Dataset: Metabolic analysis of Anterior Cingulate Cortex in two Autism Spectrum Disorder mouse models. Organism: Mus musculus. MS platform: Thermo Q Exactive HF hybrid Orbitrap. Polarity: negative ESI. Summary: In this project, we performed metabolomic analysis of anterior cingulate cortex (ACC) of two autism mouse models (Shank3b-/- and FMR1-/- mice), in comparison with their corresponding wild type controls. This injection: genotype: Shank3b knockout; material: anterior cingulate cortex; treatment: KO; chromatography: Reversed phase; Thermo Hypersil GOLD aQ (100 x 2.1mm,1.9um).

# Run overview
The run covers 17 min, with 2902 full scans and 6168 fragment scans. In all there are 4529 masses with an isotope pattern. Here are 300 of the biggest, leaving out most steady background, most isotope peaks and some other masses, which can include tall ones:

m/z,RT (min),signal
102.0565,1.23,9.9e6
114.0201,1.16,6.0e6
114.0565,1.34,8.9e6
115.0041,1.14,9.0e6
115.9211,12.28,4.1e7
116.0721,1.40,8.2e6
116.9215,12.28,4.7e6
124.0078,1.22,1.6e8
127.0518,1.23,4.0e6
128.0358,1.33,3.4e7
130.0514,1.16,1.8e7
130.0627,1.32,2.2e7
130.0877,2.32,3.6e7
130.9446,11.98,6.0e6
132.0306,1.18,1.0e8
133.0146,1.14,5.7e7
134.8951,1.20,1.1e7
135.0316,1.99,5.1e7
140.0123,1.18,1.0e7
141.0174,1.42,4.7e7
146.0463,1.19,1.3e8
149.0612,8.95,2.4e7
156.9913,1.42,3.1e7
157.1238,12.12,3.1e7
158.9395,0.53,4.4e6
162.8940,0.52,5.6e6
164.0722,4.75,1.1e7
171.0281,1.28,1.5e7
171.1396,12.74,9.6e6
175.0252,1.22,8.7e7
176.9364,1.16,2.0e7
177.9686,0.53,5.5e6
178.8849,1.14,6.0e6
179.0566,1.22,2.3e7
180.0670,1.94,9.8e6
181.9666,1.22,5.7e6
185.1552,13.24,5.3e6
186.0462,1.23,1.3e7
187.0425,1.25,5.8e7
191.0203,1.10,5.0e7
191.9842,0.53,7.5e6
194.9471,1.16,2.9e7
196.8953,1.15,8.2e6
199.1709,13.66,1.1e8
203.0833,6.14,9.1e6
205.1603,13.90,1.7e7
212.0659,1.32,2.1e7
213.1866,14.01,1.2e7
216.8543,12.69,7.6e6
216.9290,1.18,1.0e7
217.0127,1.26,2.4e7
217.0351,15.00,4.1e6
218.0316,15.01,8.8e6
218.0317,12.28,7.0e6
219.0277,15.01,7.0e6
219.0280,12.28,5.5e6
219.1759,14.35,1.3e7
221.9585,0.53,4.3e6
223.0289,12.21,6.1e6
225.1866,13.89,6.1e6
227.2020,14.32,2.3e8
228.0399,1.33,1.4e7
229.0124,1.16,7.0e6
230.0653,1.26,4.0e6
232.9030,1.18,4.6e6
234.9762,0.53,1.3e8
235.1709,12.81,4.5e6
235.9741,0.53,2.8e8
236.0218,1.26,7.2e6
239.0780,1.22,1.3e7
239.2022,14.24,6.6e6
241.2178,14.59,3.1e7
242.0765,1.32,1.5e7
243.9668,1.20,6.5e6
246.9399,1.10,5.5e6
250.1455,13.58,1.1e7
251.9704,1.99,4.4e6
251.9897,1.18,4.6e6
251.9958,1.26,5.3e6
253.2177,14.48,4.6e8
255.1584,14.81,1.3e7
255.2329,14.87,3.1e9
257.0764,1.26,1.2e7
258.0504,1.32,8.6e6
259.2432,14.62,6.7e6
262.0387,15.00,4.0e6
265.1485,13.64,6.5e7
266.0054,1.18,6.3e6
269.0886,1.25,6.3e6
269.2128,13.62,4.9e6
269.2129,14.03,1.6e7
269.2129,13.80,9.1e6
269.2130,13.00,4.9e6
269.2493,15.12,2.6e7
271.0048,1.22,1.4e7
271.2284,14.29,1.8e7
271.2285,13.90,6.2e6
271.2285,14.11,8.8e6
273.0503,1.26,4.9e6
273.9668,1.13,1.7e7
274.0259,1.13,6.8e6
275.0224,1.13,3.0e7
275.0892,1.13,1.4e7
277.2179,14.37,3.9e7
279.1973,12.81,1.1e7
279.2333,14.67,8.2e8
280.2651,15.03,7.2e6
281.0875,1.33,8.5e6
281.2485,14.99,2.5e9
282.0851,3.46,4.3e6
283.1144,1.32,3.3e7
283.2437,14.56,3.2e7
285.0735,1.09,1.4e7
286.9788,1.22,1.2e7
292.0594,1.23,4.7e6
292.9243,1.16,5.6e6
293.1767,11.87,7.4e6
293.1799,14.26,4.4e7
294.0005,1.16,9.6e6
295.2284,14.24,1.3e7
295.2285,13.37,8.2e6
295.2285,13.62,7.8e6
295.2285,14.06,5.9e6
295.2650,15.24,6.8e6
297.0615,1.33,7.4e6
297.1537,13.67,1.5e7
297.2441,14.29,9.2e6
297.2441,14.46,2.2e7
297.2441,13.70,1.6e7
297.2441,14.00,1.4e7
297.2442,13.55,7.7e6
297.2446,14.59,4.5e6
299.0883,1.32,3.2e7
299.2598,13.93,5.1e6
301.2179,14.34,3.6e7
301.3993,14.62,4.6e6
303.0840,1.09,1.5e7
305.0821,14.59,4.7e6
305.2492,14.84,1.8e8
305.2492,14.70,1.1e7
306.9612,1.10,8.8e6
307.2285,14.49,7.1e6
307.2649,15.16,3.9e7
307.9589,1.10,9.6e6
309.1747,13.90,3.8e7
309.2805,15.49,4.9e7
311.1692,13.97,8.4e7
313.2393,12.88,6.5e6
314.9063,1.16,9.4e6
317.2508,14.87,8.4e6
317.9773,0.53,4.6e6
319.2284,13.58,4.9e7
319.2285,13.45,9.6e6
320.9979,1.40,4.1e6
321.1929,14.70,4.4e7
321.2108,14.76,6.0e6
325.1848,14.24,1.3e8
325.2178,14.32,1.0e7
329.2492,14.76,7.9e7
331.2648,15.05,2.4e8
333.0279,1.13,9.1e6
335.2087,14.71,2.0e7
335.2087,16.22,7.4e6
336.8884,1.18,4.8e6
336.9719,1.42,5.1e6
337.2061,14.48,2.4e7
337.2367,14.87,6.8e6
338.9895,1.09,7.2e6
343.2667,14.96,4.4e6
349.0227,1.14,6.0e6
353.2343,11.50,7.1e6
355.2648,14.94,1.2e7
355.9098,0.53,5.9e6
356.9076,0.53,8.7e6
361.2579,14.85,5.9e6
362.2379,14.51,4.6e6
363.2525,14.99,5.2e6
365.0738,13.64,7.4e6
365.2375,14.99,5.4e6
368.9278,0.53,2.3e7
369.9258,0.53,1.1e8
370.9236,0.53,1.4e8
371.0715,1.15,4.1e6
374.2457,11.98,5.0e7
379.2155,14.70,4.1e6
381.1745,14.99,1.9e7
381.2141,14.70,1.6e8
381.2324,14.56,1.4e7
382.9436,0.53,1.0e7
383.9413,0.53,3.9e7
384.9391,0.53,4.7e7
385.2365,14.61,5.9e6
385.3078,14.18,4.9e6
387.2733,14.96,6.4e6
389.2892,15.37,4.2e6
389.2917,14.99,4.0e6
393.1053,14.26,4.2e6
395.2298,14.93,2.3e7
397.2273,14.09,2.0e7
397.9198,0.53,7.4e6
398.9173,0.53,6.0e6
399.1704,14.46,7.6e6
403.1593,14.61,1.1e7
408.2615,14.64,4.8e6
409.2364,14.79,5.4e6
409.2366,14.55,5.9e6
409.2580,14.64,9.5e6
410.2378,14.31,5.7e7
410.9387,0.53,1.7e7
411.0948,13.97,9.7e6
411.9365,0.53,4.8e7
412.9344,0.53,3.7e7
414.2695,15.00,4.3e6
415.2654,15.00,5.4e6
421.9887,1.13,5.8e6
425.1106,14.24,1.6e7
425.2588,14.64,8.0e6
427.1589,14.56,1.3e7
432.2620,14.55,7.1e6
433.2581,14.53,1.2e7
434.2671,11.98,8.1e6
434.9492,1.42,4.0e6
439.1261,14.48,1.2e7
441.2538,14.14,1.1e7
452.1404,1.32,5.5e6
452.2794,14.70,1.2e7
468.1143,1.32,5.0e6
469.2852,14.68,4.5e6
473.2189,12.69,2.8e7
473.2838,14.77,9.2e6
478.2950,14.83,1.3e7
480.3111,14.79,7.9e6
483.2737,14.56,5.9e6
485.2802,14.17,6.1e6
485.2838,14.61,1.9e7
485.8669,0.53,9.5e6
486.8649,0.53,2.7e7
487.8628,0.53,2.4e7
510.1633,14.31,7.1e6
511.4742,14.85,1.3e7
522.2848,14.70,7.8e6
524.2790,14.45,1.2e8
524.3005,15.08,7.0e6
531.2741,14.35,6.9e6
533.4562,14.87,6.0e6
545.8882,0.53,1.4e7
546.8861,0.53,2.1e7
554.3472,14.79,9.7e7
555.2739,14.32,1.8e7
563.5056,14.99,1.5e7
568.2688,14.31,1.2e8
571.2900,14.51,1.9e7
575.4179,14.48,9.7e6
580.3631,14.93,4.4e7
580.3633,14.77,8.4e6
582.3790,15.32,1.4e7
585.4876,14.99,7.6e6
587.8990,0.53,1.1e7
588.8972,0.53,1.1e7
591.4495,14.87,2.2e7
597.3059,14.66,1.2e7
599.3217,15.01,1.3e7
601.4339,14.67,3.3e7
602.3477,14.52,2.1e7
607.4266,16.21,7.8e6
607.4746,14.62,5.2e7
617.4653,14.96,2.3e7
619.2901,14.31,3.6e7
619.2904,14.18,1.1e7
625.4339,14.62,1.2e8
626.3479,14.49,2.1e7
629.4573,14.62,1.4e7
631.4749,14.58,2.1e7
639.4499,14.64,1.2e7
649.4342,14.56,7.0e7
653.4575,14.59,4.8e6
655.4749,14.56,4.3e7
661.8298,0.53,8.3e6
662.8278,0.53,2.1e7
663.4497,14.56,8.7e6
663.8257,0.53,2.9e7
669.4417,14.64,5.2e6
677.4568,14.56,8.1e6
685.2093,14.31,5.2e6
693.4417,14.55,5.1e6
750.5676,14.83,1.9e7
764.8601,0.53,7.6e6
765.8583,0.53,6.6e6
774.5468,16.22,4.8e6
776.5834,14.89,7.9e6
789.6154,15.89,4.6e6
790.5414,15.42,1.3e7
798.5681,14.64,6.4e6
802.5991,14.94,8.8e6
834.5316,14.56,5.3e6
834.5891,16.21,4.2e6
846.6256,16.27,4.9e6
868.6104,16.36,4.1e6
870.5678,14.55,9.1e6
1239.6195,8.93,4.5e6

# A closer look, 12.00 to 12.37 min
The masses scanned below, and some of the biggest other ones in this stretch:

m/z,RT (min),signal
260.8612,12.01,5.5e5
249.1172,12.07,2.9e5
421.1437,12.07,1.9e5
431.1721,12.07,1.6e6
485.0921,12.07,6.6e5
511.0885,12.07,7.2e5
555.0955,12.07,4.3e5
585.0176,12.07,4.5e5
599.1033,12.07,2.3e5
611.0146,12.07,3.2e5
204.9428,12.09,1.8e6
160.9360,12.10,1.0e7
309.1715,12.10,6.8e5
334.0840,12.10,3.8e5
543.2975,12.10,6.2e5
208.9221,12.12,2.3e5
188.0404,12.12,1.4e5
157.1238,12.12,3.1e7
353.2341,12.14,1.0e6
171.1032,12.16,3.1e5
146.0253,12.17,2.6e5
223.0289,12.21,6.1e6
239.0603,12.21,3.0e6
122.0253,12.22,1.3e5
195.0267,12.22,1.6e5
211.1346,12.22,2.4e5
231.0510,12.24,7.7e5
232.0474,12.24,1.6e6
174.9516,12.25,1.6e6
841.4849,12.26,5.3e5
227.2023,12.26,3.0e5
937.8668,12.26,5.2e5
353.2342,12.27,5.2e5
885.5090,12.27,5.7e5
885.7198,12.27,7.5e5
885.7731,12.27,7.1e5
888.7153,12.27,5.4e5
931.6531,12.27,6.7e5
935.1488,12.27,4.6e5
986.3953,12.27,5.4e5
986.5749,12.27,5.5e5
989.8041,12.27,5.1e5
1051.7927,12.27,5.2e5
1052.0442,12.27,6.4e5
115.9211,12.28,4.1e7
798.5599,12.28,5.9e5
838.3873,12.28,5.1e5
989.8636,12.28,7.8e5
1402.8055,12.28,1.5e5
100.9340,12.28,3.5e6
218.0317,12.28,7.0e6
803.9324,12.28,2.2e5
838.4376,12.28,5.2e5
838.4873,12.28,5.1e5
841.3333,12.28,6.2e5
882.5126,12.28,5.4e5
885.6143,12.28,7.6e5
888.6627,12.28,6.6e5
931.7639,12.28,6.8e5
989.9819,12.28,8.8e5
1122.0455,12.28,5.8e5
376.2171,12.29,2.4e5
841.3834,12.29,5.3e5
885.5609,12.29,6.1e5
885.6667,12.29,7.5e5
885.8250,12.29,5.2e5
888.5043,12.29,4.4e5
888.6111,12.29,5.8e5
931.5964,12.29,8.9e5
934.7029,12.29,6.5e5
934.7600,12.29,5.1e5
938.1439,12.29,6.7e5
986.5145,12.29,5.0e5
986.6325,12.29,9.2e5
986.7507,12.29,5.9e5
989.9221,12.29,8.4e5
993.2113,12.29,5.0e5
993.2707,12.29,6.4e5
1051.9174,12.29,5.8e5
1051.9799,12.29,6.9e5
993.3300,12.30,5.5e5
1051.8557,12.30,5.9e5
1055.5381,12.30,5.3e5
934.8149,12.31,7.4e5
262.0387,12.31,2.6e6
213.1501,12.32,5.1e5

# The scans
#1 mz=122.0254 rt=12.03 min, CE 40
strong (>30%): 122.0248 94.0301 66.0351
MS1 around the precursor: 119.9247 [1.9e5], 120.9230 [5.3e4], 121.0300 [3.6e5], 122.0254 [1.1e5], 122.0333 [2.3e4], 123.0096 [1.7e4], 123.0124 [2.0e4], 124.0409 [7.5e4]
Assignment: Likely formula C6H5NO2 ([M-H]-, ion C6H4NO2-).
Assigned peaks: 66.0351 = C4H4N- (C2O2 lost); 94.0301 = C5H4NO- (CO lost); 122.0248 = precursor
Chance of each structure for C6H5NO2 [M-H]-: 1H-pyrrole-2,5-dicarbaldehyde, O=Cc1ccc(C=O)[nH]1, p=0.08; 1H-pyrrole-2,4-dicarbaldehyde, O=Cc1c[nH]c(C=O)c1, p=0.05; other, p=0.87

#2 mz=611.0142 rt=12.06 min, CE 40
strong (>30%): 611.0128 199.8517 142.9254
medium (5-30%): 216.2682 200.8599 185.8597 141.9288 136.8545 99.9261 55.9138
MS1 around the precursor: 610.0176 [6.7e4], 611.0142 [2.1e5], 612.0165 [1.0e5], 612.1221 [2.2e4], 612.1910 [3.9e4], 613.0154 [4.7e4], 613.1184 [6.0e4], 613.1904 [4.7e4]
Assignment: Likely inorganic or metal-containing ion.

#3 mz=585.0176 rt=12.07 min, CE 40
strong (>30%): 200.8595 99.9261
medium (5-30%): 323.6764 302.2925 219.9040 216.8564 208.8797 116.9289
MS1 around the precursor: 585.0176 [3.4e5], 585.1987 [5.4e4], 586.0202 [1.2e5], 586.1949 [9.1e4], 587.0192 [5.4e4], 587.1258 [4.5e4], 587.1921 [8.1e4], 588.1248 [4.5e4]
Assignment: Likely inorganic or metal-containing ion.

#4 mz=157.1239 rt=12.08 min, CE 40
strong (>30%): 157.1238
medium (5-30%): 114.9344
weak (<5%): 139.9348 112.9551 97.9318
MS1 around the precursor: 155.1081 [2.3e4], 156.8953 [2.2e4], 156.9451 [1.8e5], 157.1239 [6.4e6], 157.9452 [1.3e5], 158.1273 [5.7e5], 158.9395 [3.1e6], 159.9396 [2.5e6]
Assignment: Likely formula C9H18O2 ([M-H]-, ion C9H17O2-).

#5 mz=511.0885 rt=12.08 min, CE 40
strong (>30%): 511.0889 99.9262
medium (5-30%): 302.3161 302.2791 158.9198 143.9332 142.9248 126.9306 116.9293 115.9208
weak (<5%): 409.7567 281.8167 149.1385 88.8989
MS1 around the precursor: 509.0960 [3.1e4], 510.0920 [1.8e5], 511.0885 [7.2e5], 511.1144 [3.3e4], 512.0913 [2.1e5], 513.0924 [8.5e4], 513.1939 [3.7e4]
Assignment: Likely inorganic or metal-containing ion.

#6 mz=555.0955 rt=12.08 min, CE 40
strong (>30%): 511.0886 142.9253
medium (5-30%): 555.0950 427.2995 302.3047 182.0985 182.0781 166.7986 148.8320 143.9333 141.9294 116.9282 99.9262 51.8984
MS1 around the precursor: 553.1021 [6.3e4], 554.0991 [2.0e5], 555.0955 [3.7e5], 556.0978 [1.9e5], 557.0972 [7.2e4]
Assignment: Likely inorganic or metal-containing ion.

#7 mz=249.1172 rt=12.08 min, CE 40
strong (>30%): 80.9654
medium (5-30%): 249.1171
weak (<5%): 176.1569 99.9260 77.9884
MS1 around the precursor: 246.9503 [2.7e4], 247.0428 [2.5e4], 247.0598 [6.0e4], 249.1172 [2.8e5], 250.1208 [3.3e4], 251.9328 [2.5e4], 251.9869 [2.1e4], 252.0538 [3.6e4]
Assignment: Best ion formula, uncertain: C11H21O4S-.
Assigned peaks: 80.9654 = HO3S- (C11H20O lost); 249.1171 = precursor

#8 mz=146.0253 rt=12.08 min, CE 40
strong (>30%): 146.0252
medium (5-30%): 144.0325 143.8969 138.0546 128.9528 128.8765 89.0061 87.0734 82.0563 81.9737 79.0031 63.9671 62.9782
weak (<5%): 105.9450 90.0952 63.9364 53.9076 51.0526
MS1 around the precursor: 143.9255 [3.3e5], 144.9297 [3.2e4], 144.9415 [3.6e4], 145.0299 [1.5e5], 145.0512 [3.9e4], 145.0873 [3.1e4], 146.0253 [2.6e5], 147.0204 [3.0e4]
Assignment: Best ion formula, uncertain: C8H4NO2-. A better scan would help confirm this.

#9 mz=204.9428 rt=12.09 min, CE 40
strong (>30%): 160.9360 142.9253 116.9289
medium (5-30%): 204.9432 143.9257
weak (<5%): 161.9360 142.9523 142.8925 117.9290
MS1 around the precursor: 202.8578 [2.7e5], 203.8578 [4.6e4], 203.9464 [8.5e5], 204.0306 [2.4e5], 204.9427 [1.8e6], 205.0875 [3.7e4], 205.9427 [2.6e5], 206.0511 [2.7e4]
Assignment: Likely inorganic or metal-containing ion.

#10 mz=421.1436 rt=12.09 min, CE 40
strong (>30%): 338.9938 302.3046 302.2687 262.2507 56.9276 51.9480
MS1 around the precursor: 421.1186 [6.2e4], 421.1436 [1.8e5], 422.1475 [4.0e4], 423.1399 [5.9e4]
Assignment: Ion formula C22H26ClO6-; adduct and structure open. Another ion of the same compound would help confirm this. Some main peaks are unassigned, so the spectrum may be mixed.

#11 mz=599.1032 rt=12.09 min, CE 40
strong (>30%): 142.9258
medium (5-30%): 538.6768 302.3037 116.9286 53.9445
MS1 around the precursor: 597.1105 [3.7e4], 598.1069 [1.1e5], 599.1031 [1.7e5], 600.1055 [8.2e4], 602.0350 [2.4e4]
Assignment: Likely inorganic or metal-containing ion.

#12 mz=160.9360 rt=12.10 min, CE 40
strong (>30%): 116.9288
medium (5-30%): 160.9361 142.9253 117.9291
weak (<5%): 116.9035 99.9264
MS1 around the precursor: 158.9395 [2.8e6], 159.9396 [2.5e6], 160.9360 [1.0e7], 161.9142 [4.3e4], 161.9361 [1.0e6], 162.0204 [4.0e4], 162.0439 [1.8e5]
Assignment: Likely inorganic or metal-containing ion.

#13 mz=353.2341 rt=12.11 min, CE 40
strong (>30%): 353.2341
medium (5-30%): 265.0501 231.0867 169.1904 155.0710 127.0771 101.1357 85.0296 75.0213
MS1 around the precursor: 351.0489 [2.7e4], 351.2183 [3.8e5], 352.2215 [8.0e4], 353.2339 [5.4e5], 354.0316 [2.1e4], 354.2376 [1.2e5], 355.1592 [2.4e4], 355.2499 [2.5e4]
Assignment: Ion formula C20H33O5-; adduct and structure open.
Assigned peaks: 85.0296 = C4H5O2-; 127.0771 = C7H11O2-; 155.0710 = C8H11O3- (C12H22O2 lost); 353.2341 = precursor

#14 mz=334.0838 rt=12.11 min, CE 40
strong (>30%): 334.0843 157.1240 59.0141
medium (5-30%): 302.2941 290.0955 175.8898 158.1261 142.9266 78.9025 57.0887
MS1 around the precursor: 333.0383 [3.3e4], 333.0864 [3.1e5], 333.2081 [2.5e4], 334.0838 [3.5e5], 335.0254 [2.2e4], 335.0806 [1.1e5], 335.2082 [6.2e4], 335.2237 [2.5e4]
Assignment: Unassigned.

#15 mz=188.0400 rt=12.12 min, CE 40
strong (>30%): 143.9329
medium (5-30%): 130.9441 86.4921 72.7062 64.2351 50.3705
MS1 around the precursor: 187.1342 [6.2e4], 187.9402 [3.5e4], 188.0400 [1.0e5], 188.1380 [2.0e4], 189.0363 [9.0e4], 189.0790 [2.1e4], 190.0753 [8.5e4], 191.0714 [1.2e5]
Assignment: Likely inorganic or metal-containing ion. A better scan would help confirm this.

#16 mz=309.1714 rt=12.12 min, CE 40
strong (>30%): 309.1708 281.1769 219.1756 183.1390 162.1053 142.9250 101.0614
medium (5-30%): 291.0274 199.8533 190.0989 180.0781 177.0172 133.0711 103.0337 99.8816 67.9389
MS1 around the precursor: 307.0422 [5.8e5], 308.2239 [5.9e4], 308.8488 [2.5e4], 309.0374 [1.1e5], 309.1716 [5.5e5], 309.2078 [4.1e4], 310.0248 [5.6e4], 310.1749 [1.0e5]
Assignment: Ion formula C17H25O5-; adduct and structure open. A better scan would help confirm this.
Assigned peaks: 101.0614 = C5H9O2-; 162.1053 = C11H14O-•; 183.1390 = C11H19O2- (C6H6O3 lost); 219.1756 = C15H23O- (C2H2O4 lost); 281.1769 = C16H25O4- (CO lost); 309.1708 = precursor

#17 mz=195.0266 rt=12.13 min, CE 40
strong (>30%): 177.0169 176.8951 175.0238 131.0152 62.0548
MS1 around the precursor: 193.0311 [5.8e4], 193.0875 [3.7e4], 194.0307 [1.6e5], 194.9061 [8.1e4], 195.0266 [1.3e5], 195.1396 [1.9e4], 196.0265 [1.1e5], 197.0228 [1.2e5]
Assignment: Likely inorganic or metal-containing ion. A better scan would help confirm this.

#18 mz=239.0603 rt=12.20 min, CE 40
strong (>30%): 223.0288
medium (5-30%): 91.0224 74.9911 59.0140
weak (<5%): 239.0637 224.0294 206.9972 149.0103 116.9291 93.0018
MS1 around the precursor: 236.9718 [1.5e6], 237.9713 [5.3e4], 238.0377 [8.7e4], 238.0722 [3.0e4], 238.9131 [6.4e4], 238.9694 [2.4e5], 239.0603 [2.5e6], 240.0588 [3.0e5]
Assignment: C8H15O6S- fits the precursor's mass; [M-H]- of C8H16O6S. Structure not assigned.
Assigned peaks: 59.0140 = C2H3O2- (C6H12O4S lost); 74.9911 = C2H3OS- (C6H12O5 lost); 91.0224 = C3H7OS- (C5H8O5 lost); 149.0103 = C4H5O6- (C4H10S lost); 223.0288 = C7H11O6S- (CH4 lost)

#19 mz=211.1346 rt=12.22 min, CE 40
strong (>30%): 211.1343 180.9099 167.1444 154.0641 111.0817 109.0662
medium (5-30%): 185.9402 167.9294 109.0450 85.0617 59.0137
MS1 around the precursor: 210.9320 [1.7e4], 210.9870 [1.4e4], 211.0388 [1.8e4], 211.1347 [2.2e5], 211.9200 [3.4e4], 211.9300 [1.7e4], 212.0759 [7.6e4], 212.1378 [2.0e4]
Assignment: Likely formula C12H20O3 ([M-H]-, ion C12H19O3-).
Assigned peaks: 59.0137 = C2H3O2- (C10H16O lost); 109.0662 = C7H9O- (C5H10O2 lost); 111.0817 = C7H11O- (C5H8O2 lost); 154.0641 = C8H10O3-•; 167.1444 = C11H19O- (CO2 lost); 211.1343 = precursor
Chance of each structure for C12H20O3 [M-H]-: 2-tert-butyl-5,5-dimethyl-4-oxohex-2-enoic acid, CC(C)(C)C(=O)C=C(C(=O)O)C(C)(C)C, p=0.06; 3,3-bis(2-methylpropyl)oxolane-2,5-dione, CC(C)CC1(CC(C)C)CC(=O)OC1=O, p=0.06; 3,5-ditert-butyl-5-hydroxyfuran-2-one, CC(C)(C)C1=CC(O)(C(C)(C)C)OC1=O, p=0.06; 3,4-ditert-butyloxolane-2,5-dione, CC(C)(C)C1C(=O)OC(=O)C1C(C)(C)C, p=0.03; other, p=0.79

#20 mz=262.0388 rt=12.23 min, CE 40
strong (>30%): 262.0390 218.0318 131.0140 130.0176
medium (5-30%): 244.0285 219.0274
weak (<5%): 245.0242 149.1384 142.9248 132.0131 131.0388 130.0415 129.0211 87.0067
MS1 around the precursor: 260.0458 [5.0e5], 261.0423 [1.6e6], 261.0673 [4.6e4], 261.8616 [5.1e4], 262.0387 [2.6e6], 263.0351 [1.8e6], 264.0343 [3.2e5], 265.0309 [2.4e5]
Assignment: Likely metal adduct ion.

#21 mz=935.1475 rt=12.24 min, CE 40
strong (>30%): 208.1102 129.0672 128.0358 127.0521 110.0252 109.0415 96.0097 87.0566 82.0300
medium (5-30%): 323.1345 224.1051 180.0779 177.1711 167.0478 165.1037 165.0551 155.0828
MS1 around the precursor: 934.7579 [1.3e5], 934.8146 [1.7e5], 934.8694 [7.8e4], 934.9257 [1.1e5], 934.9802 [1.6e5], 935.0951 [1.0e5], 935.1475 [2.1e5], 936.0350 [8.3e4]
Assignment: No confident match or formula. The spectrum may be mixed.

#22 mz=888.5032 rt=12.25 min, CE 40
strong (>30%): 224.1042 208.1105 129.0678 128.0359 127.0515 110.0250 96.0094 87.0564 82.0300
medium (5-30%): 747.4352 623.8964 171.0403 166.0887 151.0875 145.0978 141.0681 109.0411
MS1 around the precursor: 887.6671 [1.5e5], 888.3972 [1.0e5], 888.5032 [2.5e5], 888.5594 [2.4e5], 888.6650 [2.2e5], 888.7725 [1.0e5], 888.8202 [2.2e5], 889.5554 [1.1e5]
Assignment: Unassigned. The spectrum may be mixed.

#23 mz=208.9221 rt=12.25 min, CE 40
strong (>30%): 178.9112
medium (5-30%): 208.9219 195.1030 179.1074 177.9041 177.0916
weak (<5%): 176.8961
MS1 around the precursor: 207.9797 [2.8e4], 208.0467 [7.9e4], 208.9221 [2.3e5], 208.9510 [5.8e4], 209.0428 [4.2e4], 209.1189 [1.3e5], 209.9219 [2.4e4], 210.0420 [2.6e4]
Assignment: Likely inorganic or metal-containing ion. A better scan would help confirm this. The spectrum may be mixed.

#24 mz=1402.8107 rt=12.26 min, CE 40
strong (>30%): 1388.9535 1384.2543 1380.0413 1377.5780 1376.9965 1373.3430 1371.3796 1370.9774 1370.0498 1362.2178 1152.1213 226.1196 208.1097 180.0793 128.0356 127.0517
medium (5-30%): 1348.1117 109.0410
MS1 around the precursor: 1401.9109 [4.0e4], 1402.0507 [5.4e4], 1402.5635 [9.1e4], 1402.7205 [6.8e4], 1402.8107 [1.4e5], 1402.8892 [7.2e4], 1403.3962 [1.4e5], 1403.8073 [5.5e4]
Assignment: Unassigned. The spectrum may be mixed.

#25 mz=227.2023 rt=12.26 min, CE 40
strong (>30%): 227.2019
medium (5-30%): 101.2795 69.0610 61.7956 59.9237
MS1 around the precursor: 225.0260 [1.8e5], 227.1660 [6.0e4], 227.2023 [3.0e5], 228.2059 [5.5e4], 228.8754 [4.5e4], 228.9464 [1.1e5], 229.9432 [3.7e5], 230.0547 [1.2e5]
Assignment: Best ion formula, uncertain: C14H27O2-. A better scan would help confirm this.

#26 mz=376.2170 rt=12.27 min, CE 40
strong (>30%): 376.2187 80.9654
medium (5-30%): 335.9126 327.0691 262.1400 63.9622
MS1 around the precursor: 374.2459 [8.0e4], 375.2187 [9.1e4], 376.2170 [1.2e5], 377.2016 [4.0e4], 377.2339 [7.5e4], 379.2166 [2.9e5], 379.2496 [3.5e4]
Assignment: Best ion formula, uncertain: C18H34NO5S-. A better scan would help confirm this.
Assigned peaks: 80.9654 = HO3S-; 376.2187 = precursor

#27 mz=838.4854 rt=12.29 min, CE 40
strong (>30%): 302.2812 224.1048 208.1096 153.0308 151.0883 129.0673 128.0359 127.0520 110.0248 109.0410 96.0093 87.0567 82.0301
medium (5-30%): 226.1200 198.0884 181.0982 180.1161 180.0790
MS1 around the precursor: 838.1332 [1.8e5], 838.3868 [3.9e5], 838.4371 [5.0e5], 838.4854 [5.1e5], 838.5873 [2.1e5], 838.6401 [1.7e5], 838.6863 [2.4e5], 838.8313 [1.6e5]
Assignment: Not annotated. The spectrum may be mixed.

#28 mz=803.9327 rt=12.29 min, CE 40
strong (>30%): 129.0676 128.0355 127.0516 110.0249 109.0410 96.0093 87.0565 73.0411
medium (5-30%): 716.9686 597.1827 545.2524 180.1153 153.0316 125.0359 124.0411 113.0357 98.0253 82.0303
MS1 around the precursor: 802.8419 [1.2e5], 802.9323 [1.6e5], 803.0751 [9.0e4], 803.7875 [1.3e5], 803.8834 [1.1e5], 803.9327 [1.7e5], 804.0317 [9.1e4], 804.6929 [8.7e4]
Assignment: No confident match or formula. The spectrum may be mixed.

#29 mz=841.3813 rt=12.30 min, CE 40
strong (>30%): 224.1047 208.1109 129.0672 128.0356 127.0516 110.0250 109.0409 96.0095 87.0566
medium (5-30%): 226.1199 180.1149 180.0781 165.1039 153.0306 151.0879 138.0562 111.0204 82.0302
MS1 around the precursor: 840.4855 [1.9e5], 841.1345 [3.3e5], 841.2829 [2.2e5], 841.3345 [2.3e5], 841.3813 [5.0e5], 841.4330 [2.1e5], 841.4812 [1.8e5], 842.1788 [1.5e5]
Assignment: No confident match or formula. The spectrum may be mixed.

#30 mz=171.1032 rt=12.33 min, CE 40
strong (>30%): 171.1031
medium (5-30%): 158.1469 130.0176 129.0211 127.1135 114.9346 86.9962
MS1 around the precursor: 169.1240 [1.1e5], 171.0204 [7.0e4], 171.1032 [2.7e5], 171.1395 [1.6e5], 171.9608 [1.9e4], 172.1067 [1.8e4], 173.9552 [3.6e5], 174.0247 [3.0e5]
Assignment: Best ion formula, uncertain: C9H15O3-. A better scan would help confirm this.

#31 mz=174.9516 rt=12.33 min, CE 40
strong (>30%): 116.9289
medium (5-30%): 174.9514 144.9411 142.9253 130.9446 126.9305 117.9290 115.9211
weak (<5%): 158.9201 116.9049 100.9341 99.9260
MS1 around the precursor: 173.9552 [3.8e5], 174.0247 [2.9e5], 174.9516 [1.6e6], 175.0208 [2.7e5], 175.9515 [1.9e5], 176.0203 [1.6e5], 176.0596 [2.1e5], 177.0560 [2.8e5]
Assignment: Likely inorganic or metal-containing ion.

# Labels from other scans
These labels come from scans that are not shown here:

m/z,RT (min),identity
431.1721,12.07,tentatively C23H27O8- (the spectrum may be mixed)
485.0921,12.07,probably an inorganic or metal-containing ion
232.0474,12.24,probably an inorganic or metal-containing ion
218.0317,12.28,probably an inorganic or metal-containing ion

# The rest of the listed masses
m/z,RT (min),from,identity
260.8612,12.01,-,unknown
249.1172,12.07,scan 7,tentatively C11H21O4S-
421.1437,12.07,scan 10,probably C22H26ClO6- (the spectrum may be mixed)
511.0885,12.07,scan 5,probably an inorganic or metal-containing ion
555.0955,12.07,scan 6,probably an inorganic or metal-containing ion
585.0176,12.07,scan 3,probably an inorganic or metal-containing ion
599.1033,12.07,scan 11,probably an inorganic or metal-containing ion
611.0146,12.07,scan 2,probably an inorganic or metal-containing ion
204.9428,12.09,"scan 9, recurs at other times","probably an inorganic or metal-containing ion (perhaps background, or a peak's tail)"
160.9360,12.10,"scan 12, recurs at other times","probably an inorganic or metal-containing ion (perhaps background, or a peak's tail)"
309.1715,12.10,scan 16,probably C17H25O5-
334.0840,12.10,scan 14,unknown
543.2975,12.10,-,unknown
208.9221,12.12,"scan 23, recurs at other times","probably an inorganic or metal-containing ion (perhaps background, or a peak's tail)"
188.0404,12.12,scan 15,probably an inorganic or metal-containing ion
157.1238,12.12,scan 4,probably C9H18O2 [M-H]-
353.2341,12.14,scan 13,C20H33O5-
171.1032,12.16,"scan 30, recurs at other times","tentatively C9H15O3- (perhaps background, or a peak's tail)"
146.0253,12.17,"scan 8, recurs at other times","tentatively C8H4NO2- (perhaps background, or a peak's tail)"
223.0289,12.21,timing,probably an in-source fragment of the molecule that gives 239.0603 (C8H16O6S)
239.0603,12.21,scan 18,probably C8H16O6S [M-H]-
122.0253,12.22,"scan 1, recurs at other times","probably C6H5NO2 [M-H]- (perhaps background, or a peak's tail)"
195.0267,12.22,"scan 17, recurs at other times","probably an inorganic or metal-containing ion (perhaps background, or a peak's tail)"
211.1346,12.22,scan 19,probably C12H20O3 [M-H]-
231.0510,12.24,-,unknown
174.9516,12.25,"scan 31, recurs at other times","probably an inorganic or metal-containing ion (perhaps background, or a peak's tail)"
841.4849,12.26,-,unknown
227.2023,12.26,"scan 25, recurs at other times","tentatively C14H27O2- (perhaps background, or a peak's tail)"
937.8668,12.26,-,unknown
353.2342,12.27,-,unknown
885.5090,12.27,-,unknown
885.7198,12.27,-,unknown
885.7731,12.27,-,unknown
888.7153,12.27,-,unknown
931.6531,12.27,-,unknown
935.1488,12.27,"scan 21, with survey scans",probably an isotope peak of 934.8149
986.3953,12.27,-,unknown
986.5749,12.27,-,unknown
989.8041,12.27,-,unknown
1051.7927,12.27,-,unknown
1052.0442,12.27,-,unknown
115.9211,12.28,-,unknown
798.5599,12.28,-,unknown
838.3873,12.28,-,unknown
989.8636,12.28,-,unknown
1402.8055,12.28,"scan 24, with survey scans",probably an isotope peak of 1402.4744
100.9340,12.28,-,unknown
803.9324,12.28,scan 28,unknown
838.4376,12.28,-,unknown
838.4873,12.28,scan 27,unknown
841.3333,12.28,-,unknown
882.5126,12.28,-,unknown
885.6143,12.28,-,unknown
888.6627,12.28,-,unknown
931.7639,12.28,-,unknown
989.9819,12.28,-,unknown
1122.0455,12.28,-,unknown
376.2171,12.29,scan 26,tentatively C18H34NO5S-
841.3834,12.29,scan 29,unknown
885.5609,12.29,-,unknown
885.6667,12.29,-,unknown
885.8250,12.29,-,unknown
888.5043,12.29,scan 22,unknown
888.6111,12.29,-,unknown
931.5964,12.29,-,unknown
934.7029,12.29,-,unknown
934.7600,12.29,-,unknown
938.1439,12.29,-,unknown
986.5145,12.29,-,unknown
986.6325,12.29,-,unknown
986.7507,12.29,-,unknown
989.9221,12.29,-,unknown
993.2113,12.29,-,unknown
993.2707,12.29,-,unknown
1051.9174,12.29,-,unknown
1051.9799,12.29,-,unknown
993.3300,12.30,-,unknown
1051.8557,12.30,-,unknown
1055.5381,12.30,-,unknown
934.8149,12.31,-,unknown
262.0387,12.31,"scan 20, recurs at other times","probably a metal adduct ion (perhaps background, or a peak's tail)"
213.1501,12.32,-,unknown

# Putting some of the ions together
- At 12.21 min, 2 masses probably come from one molecule, C8H16O6S: 239.0603 [M-H]- and 223.0289 fragment.